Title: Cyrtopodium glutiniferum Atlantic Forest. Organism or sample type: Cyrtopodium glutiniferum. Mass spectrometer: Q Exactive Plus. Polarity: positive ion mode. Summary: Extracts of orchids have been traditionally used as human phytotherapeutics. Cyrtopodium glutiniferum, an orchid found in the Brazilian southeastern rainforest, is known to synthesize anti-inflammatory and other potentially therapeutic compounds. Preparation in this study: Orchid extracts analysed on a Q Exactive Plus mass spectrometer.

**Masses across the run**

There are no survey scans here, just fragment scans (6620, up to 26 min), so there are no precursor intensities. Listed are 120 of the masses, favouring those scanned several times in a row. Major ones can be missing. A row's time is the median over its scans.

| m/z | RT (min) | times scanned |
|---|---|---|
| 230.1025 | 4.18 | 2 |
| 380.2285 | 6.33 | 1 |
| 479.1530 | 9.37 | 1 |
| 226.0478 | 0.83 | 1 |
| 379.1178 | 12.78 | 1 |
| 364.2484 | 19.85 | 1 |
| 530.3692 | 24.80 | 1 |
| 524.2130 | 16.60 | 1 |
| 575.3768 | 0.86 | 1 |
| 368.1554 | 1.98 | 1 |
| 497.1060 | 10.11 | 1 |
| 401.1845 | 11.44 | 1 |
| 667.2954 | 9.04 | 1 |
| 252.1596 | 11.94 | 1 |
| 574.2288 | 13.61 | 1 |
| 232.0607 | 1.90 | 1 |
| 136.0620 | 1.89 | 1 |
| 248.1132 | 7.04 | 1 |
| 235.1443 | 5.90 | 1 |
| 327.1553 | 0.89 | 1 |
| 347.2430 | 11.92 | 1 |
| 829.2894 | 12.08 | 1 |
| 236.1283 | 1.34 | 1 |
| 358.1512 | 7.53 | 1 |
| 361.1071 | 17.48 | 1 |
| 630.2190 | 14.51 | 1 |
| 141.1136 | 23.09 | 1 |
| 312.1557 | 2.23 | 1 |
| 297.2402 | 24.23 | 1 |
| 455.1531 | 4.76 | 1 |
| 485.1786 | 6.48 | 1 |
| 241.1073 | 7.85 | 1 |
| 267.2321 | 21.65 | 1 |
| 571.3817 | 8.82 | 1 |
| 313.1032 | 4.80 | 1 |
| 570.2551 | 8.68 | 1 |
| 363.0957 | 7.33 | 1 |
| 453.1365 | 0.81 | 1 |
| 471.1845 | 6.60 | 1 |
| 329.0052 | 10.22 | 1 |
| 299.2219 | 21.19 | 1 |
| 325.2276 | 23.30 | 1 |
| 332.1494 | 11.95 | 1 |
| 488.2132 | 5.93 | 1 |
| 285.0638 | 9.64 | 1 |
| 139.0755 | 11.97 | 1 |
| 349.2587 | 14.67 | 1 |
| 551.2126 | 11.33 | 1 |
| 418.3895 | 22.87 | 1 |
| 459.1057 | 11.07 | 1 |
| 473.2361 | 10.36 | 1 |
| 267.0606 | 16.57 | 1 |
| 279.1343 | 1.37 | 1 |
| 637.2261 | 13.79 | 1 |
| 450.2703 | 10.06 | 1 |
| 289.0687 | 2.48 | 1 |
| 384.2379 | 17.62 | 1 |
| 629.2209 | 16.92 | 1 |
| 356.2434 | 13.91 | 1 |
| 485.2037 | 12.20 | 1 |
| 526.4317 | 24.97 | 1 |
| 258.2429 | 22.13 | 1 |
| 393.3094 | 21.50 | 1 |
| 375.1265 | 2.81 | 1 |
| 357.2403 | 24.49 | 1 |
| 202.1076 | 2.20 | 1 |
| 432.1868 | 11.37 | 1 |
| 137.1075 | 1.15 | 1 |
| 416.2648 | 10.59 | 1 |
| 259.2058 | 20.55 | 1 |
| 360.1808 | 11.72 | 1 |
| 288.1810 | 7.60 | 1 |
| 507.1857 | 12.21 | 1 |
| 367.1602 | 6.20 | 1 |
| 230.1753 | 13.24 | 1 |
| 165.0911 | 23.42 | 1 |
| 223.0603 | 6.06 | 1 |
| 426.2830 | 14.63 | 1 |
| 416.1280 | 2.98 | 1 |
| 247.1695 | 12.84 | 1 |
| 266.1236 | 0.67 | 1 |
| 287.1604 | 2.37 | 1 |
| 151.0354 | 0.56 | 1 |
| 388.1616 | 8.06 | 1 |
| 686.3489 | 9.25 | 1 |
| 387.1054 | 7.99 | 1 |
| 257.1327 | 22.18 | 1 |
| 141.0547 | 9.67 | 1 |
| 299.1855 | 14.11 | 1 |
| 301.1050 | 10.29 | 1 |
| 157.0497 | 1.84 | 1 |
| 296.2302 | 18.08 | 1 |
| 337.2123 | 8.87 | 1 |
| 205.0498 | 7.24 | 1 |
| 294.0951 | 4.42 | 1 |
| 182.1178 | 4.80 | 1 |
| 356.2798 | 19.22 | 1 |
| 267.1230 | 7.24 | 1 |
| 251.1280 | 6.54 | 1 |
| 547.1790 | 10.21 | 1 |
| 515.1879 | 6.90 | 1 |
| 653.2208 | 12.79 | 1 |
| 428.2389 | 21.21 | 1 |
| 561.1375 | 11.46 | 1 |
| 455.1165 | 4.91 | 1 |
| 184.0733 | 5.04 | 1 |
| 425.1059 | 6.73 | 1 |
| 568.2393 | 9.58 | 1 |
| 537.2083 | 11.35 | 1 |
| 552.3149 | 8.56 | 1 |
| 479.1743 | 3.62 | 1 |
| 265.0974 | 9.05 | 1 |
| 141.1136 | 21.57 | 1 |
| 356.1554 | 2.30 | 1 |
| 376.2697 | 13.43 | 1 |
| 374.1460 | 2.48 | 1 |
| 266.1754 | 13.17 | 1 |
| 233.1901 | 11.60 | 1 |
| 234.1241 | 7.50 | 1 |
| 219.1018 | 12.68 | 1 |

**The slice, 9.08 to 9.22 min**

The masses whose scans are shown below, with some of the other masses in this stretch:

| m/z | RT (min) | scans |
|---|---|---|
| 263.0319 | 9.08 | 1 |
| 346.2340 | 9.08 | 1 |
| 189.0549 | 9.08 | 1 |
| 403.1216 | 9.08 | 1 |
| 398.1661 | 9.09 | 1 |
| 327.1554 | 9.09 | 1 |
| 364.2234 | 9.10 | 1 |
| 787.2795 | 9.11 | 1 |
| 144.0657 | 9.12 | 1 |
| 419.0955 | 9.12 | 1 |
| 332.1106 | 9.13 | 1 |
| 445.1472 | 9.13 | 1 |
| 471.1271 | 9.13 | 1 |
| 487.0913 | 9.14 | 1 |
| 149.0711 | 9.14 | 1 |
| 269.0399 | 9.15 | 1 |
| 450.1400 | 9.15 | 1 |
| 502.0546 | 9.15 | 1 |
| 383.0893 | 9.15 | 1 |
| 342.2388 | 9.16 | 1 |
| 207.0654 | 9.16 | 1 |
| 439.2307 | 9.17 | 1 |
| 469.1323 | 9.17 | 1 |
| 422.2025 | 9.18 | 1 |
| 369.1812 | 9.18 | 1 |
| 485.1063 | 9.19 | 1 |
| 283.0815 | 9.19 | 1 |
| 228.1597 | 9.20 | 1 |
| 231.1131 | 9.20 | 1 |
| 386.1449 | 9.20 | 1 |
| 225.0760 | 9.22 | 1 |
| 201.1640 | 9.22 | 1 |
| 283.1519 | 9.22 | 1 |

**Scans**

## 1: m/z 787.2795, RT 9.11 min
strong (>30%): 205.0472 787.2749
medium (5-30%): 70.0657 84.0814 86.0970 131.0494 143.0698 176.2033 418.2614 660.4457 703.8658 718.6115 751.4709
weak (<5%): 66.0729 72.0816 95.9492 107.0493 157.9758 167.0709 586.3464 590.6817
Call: Fragments with one fitting formula: 131.0494 C9H7O+, 107.0493 C7H7O+, 86.0970 C5H12N+, 84.0814 C5H10N+, 70.0657 C4H8N+.

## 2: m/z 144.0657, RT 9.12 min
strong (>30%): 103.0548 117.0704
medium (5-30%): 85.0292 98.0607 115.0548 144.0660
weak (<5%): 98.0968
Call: Ion formula C6H10NO3+; adduct and structure open. This scan alone may not settle the call. Much of the strong signal is not assigned to this ion.

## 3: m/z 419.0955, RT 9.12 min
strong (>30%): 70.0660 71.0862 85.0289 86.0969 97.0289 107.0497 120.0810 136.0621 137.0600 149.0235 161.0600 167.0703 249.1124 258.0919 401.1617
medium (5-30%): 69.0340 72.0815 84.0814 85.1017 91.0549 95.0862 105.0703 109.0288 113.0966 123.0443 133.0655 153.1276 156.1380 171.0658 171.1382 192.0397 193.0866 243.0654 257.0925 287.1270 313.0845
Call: Fragments with one fitting formula: 149.0235 C8H5O3+, 136.0621 C5H6N5+, 107.0497 C7H7O+, 97.0289 C5H5O2+, 85.0289 C4H5O2+.

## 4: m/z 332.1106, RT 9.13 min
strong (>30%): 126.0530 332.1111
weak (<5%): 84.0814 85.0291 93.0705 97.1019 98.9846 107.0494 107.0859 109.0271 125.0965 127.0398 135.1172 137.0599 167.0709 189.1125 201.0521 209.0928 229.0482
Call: Assigned product ions: 137.0599 C8H9O2+, 135.1172 C10H15+, 126.0530 C4H9NNaO2+, 109.0271 C4H6NaO2+. Best ion formula, uncertain: C15H19NNaO6+.

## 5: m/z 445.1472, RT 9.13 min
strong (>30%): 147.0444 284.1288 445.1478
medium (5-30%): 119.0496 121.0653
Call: C21H26NaO9+; most likely C21H26O9 as [M+Na]+. No structure assigned.
Possible structures for C21H26O9 [M+Na]+ (probability): COc1cc(C(O)C(CO)Oc2c(OC)cc(C(=O)CCO)cc2OC)ccc1O (0.13); not listed (0.87)

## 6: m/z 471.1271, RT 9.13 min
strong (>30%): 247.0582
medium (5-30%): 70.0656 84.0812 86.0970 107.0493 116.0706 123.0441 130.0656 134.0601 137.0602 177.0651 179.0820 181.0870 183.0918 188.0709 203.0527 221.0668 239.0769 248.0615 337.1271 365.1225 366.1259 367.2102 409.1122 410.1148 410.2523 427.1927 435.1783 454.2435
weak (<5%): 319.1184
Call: Fragments with one fitting formula: 137.0602 C8H9O2+, 130.0656 C9H8N+, 107.0493 C7H7O+, 86.0970 C5H12N+, 70.0656 C4H8N+.

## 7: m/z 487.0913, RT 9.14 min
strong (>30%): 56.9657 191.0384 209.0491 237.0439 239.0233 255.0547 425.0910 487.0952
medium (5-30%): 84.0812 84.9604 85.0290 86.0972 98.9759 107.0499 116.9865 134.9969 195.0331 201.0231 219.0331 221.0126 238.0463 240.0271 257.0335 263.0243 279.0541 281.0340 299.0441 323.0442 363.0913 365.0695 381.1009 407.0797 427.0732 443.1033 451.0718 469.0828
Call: Likely calcium adduct ion: CaC14H27N2O12S+.

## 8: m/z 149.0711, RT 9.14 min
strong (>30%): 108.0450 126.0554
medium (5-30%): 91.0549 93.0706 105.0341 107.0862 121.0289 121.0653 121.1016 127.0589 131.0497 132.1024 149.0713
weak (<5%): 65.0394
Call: Best ion formula, uncertain: C8H9N2O+.

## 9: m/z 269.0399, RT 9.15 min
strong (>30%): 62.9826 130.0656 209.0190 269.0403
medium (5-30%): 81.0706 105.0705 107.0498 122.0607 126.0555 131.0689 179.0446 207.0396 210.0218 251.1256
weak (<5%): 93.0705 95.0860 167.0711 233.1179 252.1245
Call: Mass differences fit C2H4O2 to 209.0190. Fragments with one fitting formula: 126.0555 C6H8NO2+.

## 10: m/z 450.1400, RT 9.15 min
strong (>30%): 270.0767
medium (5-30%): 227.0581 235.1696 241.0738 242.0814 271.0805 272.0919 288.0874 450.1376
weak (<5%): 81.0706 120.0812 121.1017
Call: Mass differences fit C6H12O6 to 270.0767. C21H24NO10+; most likely C21H23NO10 as [M+H]+. No structure assigned.

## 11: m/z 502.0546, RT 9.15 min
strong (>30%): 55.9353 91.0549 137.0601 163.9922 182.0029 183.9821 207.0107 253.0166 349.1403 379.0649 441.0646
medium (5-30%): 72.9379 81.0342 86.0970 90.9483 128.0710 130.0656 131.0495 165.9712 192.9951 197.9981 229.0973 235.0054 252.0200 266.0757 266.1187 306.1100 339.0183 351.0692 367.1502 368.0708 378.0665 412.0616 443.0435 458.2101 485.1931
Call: Fragments with one fitting formula: 130.0656 C9H8N+, 128.0710 C6H10NO2+, 91.0549 C7H7+, 86.0970 C5H12N+, 81.0342 C5H5O+.

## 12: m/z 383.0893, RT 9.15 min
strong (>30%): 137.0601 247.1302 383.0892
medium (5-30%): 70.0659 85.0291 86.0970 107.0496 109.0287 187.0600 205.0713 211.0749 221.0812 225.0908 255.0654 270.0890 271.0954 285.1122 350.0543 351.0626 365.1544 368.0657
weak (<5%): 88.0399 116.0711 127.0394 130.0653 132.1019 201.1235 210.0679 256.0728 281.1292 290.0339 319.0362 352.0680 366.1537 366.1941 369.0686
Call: Mass differences fit H3PO4 to 285.1122. Fragments with one fitting formula: 109.0287 C6H5O2+, 107.0496 C7H7O+, 88.0399 C3H6NO2+, 86.0970 C5H12N+, 85.0291 C4H5O2+.

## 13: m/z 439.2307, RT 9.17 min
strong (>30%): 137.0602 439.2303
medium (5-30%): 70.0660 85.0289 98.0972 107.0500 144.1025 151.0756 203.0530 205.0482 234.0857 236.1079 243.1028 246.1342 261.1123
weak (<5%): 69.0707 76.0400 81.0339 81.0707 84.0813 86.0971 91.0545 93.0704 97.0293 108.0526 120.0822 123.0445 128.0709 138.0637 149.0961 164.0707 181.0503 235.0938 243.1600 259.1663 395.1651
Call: Fragments with one fitting formula: 144.1025 C7H14NO2+, 137.0602 C8H9O2+, 107.0500 C7H7O+, 98.0972 C6H12N+, 85.0289 C4H5O2+.

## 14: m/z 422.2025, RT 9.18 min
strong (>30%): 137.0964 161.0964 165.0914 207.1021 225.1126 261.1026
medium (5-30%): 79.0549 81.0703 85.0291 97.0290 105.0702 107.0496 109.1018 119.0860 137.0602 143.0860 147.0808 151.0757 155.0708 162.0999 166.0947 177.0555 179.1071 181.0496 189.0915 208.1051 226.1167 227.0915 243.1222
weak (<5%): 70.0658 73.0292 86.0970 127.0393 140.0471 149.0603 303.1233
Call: C18H32NO10+; most likely C18H28O10 as [M+NH4]+. No structure assigned.

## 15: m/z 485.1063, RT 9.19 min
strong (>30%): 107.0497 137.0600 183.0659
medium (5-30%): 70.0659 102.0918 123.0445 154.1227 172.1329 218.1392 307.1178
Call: Best ion formula, uncertain: C22H22NaO11+. Another ion of the same compound would help confirm this.

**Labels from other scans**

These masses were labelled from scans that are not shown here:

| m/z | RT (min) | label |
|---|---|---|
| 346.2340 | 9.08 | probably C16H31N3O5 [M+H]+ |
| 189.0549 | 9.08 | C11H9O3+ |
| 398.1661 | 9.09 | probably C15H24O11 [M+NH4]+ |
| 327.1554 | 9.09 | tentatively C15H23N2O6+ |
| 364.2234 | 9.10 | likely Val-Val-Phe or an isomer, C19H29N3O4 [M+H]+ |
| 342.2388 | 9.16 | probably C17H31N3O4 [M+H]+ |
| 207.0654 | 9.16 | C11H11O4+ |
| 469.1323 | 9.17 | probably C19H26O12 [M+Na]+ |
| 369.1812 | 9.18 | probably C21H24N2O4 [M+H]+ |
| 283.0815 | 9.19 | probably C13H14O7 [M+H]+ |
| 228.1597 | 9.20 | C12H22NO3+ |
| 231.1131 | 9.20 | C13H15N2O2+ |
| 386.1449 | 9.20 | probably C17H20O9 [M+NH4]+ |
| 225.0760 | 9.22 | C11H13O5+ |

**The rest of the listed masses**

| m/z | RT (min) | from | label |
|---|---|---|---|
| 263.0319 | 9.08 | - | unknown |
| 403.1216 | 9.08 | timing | probably [M+Na]+ of the molecule that gives 398.1661 (C15H24O11) |
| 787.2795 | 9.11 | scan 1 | unknown |
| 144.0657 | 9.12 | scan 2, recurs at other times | probably C6H10NO3+ (the spectrum may be mixed) (perhaps background, or a peak's tail) |
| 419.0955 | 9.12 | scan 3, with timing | probably [M+K]+ of the molecule that gives 398.1661 (C15H24O11) |
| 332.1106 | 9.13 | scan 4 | tentatively C15H19NNaO6+ |
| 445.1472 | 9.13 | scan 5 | probably C21H26O9 [M+Na]+ |
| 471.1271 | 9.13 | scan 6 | unknown |
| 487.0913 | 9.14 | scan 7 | probably a calcium adduct ion |
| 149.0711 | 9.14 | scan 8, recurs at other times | tentatively C8H9N2O+ (perhaps background, or a peak's tail) |
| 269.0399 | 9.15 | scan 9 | unknown |
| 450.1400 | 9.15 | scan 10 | probably C21H23NO10 [M+H]+ |
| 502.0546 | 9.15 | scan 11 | unknown |
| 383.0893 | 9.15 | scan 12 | unknown |
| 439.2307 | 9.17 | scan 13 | unknown |
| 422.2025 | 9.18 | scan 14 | probably C18H28O10 [M+NH4]+ |
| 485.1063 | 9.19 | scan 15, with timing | tentatively C22H22NaO11+, though it may just be [M+K]+ of the molecule that gives 469.1323 (C19H26O12) |
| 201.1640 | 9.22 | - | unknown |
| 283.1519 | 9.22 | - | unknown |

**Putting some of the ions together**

- At 9.09 min, 3 masses probably come from one molecule, C15H24O11: 398.1661 [M+NH4]+, 403.1216 [M+Na]+ and 419.0955 [M+K]+.